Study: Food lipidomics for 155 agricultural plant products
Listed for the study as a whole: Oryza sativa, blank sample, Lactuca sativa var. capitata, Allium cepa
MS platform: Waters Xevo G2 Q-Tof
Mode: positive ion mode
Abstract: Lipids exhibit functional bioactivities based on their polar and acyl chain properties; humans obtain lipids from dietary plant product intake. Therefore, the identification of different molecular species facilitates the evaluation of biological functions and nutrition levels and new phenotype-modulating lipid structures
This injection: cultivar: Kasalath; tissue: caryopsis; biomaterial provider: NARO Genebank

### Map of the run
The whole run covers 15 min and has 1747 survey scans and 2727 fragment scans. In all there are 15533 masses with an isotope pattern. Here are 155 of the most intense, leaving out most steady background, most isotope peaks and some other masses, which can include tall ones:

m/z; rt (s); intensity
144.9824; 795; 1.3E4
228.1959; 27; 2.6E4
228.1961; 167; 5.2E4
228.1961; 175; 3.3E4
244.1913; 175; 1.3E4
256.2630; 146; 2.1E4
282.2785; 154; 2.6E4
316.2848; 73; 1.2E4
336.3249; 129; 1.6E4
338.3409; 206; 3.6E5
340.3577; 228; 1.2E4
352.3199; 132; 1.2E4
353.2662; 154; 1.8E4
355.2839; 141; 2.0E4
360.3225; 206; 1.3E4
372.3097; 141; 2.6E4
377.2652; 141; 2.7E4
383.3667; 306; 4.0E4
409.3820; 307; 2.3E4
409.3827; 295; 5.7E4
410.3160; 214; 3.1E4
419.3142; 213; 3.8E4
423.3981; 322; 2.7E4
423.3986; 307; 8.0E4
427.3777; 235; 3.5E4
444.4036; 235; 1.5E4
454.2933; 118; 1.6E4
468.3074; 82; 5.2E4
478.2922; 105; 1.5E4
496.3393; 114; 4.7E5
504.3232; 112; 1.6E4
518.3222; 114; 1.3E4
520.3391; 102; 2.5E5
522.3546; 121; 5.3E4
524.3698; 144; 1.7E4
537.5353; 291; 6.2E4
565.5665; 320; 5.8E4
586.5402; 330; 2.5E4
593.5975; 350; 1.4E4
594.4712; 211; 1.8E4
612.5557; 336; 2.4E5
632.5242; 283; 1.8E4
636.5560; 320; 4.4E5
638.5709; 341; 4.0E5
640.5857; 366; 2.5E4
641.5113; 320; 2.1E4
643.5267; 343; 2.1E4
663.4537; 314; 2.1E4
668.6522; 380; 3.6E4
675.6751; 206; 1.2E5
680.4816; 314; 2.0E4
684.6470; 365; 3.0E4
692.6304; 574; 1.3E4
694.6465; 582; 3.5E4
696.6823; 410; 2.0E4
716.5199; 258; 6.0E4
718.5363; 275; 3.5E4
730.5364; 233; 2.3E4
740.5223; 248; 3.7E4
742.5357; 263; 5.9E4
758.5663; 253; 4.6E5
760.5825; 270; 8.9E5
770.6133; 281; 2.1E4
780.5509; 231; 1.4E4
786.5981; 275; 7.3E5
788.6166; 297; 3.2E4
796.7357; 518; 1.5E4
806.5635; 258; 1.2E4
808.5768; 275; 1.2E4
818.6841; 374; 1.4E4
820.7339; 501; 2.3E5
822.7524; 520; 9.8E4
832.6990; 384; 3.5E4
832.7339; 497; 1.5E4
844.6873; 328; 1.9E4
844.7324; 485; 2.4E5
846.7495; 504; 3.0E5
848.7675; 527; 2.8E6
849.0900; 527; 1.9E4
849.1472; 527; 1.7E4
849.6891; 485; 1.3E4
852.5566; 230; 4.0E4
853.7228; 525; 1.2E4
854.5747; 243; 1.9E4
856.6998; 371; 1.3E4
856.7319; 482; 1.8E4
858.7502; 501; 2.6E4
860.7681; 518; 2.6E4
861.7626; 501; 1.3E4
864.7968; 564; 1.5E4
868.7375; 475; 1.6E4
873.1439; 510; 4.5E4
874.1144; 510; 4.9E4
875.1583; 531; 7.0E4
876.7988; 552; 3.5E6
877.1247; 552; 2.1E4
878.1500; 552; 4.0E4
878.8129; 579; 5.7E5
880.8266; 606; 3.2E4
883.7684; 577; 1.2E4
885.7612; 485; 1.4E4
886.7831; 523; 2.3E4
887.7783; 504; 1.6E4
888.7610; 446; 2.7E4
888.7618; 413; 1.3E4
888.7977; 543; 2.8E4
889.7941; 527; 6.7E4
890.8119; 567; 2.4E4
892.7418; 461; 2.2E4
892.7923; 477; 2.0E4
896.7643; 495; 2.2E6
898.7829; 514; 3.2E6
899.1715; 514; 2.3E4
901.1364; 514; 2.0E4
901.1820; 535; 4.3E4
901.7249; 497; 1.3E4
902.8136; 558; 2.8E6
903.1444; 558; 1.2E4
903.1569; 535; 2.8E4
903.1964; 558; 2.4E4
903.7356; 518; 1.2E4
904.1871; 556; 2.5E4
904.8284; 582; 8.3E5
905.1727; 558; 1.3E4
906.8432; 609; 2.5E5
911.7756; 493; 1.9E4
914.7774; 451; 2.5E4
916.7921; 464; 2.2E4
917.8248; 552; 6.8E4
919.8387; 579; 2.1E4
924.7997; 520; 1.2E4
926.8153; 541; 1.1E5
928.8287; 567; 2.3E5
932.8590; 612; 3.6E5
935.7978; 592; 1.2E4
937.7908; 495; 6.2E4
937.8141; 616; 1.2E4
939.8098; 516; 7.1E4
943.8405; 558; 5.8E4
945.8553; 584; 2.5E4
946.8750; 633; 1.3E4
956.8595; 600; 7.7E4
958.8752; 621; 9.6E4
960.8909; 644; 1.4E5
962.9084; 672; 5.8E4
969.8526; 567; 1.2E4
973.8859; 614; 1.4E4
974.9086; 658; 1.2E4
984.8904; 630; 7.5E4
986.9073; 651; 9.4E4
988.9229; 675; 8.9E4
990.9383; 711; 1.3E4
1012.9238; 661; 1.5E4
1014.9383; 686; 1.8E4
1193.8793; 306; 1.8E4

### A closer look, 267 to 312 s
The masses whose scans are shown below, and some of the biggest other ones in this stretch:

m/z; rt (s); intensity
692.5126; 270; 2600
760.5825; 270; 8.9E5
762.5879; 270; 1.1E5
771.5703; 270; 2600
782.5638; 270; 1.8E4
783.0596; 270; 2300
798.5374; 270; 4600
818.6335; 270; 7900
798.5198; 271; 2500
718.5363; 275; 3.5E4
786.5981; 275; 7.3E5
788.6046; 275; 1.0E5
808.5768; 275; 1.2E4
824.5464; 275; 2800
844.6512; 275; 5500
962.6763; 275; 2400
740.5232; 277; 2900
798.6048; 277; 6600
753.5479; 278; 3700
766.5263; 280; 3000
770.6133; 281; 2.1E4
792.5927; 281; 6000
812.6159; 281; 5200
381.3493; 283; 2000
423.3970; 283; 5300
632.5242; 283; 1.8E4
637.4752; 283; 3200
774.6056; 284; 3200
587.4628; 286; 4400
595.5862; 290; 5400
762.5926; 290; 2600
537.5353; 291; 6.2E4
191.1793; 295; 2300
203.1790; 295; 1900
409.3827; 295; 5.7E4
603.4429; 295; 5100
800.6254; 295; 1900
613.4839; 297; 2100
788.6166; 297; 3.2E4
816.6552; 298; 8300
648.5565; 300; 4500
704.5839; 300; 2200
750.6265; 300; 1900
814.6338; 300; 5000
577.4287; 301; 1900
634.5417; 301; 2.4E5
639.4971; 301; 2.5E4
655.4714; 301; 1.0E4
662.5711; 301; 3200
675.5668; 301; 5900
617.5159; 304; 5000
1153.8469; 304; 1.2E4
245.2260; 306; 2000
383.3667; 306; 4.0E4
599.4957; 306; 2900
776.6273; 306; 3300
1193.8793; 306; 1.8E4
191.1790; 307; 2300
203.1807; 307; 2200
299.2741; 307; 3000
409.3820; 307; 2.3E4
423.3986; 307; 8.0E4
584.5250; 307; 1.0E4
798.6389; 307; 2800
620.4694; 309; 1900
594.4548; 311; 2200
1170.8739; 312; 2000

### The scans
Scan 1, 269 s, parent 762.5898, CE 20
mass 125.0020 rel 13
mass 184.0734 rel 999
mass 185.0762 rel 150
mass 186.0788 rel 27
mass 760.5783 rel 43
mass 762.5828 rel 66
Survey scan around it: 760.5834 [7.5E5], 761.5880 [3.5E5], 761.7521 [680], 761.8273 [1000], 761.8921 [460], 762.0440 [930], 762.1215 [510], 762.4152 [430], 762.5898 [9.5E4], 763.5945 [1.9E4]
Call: Probably PC 34:1, C42H82NO8P, as [M+H]+. The selected precursor is its M+2 isotope peak.

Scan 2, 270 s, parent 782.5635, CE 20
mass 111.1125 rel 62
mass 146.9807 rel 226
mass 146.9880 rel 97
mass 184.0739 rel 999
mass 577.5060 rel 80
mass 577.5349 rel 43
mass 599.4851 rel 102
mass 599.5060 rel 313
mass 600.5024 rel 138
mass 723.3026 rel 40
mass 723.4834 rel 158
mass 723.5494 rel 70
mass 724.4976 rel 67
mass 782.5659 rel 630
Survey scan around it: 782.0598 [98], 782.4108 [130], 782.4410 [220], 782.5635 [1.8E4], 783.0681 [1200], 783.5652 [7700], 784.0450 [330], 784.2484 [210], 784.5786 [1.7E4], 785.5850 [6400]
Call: Ion formula probably C42H82NNaO8P+. Likely class: Glycerophospholipids.
Peak assignments:
- 146.9807 C2H5NaO4P+
- 599.5060 C39H67O4+
- 782.5659 precursor

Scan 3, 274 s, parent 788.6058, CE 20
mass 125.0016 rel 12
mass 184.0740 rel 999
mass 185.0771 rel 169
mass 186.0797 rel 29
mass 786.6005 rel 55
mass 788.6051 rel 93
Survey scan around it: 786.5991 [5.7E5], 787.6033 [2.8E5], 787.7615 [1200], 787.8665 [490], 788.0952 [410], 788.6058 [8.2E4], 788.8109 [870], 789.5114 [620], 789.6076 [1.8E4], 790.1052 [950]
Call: Composition C44H85NO8P+; not identified further. Likely class: Glycerophospholipids. The selected precursor is its M+2 isotope peak.

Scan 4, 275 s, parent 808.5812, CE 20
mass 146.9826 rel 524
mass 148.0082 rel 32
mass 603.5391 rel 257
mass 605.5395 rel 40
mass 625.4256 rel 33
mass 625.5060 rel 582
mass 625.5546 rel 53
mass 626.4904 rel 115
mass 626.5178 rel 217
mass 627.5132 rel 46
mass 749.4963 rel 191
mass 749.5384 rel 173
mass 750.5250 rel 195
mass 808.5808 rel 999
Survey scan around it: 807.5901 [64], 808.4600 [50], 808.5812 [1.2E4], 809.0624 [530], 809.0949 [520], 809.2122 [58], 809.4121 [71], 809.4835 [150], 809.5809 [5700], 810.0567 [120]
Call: Ion formula probably C44H84NNaO8P+. Likely class: Glycerophospholipids.
Peak assignments:
- 146.9826 C2H5NaO4P+
- 625.4256 C35H62O7P+
- 749.5384 C41H77NNaO7P+•
- 808.5808 precursor

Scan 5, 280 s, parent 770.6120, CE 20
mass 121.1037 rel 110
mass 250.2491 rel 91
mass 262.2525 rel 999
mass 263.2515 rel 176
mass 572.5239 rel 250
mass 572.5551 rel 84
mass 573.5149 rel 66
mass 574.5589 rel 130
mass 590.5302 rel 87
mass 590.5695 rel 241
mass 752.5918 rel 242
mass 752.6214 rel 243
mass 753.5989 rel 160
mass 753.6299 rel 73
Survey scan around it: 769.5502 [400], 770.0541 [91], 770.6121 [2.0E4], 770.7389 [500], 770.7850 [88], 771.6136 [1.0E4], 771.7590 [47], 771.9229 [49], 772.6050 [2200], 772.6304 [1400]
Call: Probably HexCer 38:2;O3, C44H83NO9, as [M+H]+.
Peak assignments:
- 262.2525 C18H32N+
- 572.5239 C34H70NO5+
- 574.5589 C38H72NO2+
- 590.5302 C41H68NO+
- 590.5695 C42H72N+

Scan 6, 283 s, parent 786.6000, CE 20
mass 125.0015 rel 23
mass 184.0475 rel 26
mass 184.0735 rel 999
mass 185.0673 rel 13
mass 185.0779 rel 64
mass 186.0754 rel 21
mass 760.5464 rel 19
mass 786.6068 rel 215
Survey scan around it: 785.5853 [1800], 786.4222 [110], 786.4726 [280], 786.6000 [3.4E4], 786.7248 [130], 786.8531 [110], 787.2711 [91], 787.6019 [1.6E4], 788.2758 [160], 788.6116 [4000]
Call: Elutes with scan 4, and the two masses fit one molecule, C44H84NO8P, as [M+Na]+ there and [M+H]+ here. PC 36:2, C44H84NO8P, [M+H]+; phosphatidylcholine by its class-specific fragments. Only the total of carbons and double bonds is known.
Peak assignments:
- 184.0735 C5H15NO4P+
- 786.6068 precursor

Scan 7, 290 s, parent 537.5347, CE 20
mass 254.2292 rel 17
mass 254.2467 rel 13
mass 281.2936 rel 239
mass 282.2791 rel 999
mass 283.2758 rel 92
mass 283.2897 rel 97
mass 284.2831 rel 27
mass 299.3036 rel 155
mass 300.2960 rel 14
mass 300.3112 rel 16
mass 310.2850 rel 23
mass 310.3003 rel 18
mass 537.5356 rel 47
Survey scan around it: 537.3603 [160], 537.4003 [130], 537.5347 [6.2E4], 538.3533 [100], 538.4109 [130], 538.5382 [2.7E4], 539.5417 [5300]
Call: Tentatively N-[2-(hexadecanoylamino)ethyl]hexadecanamide, CCCCCCCCCCCCCCCC(=O)NCCNC(=O)CCCCCCCCCCCCCCC or a related isomer (C34H68N2O2, [M+H]+).
Peak assignments:
- 281.2936 C18H37N2+
- 282.2791 C18H36NO+
- 283.2758 C17H35N2O+
- 299.3036 C18H39N2O+
- 537.5356 precursor

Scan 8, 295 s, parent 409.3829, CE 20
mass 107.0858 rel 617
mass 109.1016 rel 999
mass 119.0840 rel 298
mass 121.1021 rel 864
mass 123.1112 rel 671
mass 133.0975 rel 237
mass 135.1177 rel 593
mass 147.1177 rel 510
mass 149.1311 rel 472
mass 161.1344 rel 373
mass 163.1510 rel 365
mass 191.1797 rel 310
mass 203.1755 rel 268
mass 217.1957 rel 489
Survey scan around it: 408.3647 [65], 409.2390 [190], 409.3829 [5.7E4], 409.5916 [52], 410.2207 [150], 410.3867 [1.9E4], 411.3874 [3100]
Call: Composition C30H49+; not identified further. A better scan would help confirm this.
Peak assignments:
- 107.0858 C8H11+
- 109.1016 C8H13+
- 121.1021 C9H13+
- 135.1177 C10H15+
- 147.1177 C11H15+
- 191.1797 C14H23+
- 217.1957 C16H25+

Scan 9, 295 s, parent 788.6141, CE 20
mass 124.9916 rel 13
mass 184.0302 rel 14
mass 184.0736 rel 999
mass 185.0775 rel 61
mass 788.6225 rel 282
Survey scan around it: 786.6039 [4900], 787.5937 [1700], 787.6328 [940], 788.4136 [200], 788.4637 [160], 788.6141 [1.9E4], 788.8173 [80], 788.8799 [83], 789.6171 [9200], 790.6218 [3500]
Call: C44H87NO8P+; most likely C44H86NO8P as [M+H]+. No structure assigned. Likely class: Glycerophospholipids.
Peak assignments:
- 184.0736 C5H15NO4P+
- 788.6225 precursor

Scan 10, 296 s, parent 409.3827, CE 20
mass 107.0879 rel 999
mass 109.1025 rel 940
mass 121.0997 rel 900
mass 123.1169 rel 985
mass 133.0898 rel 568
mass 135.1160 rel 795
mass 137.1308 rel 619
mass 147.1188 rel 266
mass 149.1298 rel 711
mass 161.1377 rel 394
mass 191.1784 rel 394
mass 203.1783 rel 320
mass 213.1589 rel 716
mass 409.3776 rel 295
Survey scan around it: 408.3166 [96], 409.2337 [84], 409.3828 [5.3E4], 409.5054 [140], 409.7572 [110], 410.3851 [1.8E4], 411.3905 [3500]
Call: Ion formula probably C30H49+. A better scan would help confirm this. Some main peaks are unassigned, so the spectrum may be mixed.

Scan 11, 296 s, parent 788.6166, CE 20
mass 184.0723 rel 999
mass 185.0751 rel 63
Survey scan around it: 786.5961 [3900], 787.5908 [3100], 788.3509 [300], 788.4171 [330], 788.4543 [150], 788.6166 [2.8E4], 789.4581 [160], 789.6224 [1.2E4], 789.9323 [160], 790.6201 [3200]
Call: C44H87NO8P+; most likely C44H86NO8P as [M+H]+. No structure assigned. Likely class: Glycerophospholipids. A better scan would help confirm this.
Peak assignments:
- 184.0723 C5H15NO4P+

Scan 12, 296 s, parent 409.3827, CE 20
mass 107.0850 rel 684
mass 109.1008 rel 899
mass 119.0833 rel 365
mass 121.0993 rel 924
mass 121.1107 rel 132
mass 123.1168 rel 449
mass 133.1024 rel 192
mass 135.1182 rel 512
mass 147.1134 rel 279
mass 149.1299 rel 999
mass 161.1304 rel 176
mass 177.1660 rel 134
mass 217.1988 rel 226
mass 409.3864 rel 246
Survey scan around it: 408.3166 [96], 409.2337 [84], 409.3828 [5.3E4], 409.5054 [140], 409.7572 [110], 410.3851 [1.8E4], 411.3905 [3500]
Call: Composition C30H49+; not identified further. A better scan would help confirm this. Some main peaks are unassigned, so the spectrum may be mixed.

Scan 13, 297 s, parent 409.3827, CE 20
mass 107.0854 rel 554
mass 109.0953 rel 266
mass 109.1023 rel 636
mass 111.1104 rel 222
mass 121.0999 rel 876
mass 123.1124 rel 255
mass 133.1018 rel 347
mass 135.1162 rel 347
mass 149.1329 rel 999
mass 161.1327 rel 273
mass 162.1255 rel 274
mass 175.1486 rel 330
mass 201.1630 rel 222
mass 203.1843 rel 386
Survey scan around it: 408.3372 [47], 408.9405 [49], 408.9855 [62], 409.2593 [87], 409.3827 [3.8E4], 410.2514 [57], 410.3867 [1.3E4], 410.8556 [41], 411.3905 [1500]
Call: Composition C30H49+; not identified further. A better scan would help confirm this.

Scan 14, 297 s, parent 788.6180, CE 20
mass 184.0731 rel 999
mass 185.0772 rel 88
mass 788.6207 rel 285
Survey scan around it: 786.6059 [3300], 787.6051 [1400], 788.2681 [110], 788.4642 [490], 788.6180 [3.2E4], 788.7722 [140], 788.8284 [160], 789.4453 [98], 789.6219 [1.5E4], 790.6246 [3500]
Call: C44H87NO8P+; most likely C44H86NO8P as [M+H]+. No structure assigned. Likely class: Glycerophospholipids.
Peak assignments:
- 184.0731 C5H15NO4P+
- 788.6207 precursor

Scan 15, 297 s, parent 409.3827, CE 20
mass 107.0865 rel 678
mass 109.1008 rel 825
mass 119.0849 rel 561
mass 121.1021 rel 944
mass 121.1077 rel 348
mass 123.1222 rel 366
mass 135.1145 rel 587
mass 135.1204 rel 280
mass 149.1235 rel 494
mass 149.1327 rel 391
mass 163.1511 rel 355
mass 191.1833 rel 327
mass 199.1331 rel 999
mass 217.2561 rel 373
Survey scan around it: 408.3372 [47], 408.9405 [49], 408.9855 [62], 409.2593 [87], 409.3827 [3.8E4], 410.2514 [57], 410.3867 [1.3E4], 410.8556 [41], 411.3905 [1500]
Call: Ion formula probably C30H49+. Some main peaks are unassigned, so the spectrum may be mixed.

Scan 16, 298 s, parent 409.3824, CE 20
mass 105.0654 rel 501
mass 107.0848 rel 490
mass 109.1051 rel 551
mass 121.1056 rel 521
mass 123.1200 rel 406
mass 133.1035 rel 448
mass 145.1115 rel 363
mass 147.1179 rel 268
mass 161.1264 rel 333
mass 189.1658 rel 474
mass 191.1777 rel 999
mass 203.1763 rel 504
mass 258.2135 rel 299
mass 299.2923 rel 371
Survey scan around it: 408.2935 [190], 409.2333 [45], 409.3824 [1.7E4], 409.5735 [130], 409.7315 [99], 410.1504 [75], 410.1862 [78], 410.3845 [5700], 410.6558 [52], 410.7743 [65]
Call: Ion formula probably C30H49+. Some main peaks are unassigned, so the spectrum may be mixed.

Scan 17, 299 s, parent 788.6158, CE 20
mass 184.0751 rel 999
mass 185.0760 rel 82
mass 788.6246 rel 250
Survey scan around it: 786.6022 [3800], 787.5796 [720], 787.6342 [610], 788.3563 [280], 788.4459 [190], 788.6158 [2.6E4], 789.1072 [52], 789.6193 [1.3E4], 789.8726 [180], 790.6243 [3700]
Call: C44H87NO8P+; most likely C44H86NO8P as [M+H]+. No structure assigned. Likely class: Glycerophospholipids.
Peak assignments:
- 184.0751 C12H10NO+
- 788.6246 precursor

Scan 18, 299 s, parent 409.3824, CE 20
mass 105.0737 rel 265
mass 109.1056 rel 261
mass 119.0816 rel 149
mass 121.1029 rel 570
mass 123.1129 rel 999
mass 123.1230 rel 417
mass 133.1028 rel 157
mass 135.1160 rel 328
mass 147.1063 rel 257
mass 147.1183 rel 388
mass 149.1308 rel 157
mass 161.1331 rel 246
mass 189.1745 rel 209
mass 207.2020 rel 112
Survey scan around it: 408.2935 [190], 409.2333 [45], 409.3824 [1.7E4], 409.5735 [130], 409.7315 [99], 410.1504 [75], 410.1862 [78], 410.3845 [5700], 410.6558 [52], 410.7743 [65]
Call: Ion formula probably C30H49+. Some main peaks are unassigned, so the spectrum may be mixed.

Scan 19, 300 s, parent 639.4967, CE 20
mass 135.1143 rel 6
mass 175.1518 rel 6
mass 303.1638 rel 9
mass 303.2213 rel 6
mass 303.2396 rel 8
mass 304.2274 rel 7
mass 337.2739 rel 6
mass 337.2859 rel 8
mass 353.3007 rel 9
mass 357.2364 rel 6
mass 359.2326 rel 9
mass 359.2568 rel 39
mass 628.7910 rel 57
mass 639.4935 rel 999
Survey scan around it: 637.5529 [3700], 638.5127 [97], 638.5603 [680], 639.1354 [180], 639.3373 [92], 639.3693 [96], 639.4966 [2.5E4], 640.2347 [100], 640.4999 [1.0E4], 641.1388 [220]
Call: Ion formula probably C41H67O5+.

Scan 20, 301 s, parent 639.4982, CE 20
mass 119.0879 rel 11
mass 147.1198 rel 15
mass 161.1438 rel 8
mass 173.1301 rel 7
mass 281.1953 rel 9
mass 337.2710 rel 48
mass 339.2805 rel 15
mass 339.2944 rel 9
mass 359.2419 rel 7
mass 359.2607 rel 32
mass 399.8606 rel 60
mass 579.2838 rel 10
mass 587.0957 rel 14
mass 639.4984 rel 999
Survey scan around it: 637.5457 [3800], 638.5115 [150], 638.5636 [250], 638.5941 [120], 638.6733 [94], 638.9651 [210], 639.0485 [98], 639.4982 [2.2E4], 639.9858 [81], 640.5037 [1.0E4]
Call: Ion formula probably C41H67O5+.

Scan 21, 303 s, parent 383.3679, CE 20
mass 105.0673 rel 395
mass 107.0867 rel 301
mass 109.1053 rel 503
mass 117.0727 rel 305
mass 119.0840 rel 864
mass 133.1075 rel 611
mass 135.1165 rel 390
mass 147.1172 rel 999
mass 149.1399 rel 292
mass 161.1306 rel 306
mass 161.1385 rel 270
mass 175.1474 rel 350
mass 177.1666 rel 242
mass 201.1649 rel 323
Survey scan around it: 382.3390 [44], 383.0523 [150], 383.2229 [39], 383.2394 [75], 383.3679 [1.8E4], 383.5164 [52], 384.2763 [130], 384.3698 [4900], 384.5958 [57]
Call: Ion formula probably C28H47+. A better scan would help confirm this. Some main peaks are unassigned, so the spectrum may be mixed.

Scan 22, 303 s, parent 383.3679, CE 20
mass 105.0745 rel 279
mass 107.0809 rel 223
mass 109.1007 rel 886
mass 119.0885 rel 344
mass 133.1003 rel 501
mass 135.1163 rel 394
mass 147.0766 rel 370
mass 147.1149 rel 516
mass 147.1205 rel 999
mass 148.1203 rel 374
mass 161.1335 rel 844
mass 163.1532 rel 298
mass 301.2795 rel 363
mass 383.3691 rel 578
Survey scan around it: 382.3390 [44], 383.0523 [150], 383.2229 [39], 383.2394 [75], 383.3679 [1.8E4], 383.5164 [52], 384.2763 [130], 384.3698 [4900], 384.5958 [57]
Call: Ion formula probably C28H47+. A better scan would help confirm this. Some main peaks are unassigned, so the spectrum may be mixed.

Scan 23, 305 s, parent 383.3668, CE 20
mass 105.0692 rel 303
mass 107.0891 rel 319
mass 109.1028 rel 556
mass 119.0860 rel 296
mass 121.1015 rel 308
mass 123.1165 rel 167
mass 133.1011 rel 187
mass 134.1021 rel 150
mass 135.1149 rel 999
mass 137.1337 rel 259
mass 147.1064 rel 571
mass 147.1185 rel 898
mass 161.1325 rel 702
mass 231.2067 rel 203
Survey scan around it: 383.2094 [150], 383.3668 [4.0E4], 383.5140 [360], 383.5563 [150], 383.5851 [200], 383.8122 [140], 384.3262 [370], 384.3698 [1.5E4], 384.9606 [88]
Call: Ion formula probably C28H47+. Some main peaks are unassigned, so the spectrum may be mixed.

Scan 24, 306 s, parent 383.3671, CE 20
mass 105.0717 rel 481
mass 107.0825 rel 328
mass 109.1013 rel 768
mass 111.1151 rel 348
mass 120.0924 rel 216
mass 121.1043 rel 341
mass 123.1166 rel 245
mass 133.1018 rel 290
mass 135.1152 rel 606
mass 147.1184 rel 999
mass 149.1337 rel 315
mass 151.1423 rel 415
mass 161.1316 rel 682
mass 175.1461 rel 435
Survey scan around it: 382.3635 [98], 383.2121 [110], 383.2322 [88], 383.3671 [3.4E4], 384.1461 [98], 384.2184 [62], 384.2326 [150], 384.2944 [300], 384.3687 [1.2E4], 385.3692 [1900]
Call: Ion formula probably C28H47+. A better scan would help confirm this. Some main peaks are unassigned, so the spectrum may be mixed.

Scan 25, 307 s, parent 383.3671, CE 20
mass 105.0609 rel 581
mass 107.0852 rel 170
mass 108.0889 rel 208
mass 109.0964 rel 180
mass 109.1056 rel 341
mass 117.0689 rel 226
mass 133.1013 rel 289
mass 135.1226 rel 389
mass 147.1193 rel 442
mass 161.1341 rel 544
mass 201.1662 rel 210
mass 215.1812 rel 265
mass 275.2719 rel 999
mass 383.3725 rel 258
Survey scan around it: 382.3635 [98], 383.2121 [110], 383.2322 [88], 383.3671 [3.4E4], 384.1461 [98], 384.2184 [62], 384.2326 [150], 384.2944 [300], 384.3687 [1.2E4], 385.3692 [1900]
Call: Ion formula probably C28H47+. A better scan would help confirm this.

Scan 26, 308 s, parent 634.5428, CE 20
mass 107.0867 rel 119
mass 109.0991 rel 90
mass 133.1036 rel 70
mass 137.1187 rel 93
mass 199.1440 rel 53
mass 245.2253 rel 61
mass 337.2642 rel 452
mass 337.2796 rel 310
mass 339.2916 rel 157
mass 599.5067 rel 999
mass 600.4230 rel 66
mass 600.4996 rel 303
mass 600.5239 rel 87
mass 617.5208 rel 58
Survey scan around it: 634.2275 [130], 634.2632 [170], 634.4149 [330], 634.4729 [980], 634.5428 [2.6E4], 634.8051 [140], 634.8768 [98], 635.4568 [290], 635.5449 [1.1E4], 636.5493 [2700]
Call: Ion formula probably C39H72NO5+. Likely class: Glycerolipids.
Peak assignments:
- 107.0867 C8H11+
- 245.2253 C18H29+
- 599.5067 C39H67O4+ loss of H2O + NH3
- 600.4996 C38H66NO4+

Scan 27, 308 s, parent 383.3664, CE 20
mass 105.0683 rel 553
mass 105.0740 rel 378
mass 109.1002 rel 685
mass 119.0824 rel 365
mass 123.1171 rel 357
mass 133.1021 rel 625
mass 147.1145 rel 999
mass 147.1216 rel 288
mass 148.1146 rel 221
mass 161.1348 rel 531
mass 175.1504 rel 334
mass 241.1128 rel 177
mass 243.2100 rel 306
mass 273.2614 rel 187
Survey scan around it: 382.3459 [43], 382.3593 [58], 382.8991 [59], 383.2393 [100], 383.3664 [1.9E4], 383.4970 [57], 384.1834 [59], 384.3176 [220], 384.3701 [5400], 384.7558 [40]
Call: Ion formula probably C28H47+. A better scan would help confirm this. Some main peaks are unassigned, so the spectrum may be mixed.

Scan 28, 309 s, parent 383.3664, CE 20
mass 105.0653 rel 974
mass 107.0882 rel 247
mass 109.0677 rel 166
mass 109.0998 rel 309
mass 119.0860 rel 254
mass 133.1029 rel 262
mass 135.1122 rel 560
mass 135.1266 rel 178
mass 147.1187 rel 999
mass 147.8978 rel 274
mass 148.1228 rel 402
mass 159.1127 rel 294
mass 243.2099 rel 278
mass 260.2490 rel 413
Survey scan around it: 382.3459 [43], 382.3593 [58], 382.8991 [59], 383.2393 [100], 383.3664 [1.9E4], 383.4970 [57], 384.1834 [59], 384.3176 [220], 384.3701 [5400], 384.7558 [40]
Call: Ion formula probably C28H47+. A better scan would help confirm this. Some main peaks are unassigned, so the spectrum may be mixed.

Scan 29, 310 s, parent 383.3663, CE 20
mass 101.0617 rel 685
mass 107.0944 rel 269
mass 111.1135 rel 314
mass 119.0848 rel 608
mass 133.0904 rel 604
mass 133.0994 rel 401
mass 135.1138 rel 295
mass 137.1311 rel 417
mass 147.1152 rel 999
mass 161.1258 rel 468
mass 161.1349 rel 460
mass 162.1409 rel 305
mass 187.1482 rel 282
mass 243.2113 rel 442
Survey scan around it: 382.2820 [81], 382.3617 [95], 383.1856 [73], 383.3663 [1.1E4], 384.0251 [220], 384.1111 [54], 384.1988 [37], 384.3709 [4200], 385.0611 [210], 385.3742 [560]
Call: Ion formula probably C28H47+. Some main peaks are unassigned, so the spectrum may be mixed.

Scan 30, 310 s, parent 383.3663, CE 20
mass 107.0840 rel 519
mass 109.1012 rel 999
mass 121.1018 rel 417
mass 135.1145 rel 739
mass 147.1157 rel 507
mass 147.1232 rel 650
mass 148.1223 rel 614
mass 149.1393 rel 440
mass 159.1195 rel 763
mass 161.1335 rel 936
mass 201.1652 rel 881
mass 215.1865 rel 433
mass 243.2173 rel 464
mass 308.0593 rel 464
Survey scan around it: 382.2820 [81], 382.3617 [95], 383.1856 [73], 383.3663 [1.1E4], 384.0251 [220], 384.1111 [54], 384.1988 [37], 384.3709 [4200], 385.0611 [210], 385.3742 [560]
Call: Small ions: 161.1335 C12H17+, 149.1393 C5H17N4O+, 147.1232 C5H15N4O+, 121.1018 C9H13+, 109.1012 C8H13+. Candidate ion formulas, none certain: C28H47+ 0.36.

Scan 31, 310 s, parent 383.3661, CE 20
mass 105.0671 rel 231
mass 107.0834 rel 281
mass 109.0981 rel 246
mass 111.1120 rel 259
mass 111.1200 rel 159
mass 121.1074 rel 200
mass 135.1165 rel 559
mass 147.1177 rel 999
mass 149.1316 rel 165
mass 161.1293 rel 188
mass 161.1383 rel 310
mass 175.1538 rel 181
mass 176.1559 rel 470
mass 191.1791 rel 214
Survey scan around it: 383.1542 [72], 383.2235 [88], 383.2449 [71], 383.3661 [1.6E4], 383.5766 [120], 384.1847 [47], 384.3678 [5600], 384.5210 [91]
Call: Ion formula probably C28H47+. Some main peaks are unassigned, so the spectrum may be mixed.

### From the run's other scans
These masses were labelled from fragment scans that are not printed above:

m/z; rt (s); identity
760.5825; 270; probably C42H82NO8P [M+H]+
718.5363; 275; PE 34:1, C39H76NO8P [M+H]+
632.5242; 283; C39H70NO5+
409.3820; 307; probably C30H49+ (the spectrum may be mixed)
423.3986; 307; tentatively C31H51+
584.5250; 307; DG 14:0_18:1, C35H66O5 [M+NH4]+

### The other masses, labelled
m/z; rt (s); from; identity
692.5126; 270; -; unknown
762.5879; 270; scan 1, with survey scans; probably an isotope peak of 760.5825
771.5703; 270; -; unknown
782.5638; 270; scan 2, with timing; probably [M+Na]+ of the molecule that gives 760.5825 (C42H82NO8P)
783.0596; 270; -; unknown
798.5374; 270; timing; probably [M+K]+ of the molecule that gives 760.5825 (C42H82NO8P)
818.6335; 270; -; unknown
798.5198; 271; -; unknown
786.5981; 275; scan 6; PC 36:2, C44H84NO8P [M+H]+
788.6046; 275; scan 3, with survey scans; probably an isotope peak of 786.5981
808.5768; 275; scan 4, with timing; probably [M+Na]+ of the molecule that gives 786.5981 (PC 36:2)
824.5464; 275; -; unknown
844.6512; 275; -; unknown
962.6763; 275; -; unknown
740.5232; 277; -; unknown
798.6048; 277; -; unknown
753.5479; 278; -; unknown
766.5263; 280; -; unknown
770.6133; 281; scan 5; likely HexCer 38:2;O3, C44H83NO9 [M+H]+
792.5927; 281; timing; probably [M+Na]+ of the molecule that gives 770.6133 (likely HexCer 38:2;O3)
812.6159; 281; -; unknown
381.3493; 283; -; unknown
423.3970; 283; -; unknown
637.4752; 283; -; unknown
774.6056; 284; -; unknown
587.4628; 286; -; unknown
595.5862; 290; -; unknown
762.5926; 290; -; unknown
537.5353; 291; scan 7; tentatively N-[2-(hexadecanoylamino)ethyl]hexadecanamide or an isomer, C34H68N2O2 [M+H]+, usually a lab contaminant
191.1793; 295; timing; probably an in-source fragment of the molecule that gives 409.3827 (C30H49+)
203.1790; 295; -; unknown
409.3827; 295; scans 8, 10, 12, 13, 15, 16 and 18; probably C30H49+
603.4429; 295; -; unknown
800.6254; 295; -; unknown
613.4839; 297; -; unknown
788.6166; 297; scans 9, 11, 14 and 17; probably C44H86NO8P [M+H]+
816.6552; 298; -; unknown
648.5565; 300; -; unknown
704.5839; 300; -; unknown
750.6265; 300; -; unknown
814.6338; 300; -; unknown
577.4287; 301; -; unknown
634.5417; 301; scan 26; tentatively C39H72NO5+, which with 655.4714 fits [M+NH4]+ of C39H68O5
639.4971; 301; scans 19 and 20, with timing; tentatively C41H67O5+, though it may just be [M+Na]+ of the molecule that gives 634.5417 (tentatively C39H68O5)
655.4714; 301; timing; probably [M+K]+ of the molecule that gives 634.5417 (tentatively C39H68O5)
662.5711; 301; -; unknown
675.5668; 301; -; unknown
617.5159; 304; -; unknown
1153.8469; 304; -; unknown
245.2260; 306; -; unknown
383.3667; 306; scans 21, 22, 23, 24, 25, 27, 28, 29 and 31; tentatively C28H47+ (the spectrum may be mixed)
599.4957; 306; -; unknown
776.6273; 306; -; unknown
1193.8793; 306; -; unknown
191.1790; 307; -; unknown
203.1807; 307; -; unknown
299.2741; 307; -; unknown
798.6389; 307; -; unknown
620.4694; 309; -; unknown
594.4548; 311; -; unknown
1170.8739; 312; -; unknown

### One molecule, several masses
- At 270 s, 3 masses probably come from one molecule, C42H82NO8P: 760.5825 [M+H]+, 782.5638 [M+Na]+ and 798.5374 [M+K]+.
- At 275 s, 2 masses probably come from one molecule, PC 36:2 (C44H84NO8P): 786.5981 [M+H]+ and 808.5768 [M+Na]+.
- At 281 s, 2 masses probably come from one molecule, likely HexCer 38:2;O3 (C44H83NO9): 770.6133 [M+H]+ and 792.5927 [M+Na]+.
- At 301 s, 2 masses probably come from one molecule, C39H68O5: 634.5417 [M+NH4]+ and 655.4714 [M+K]+.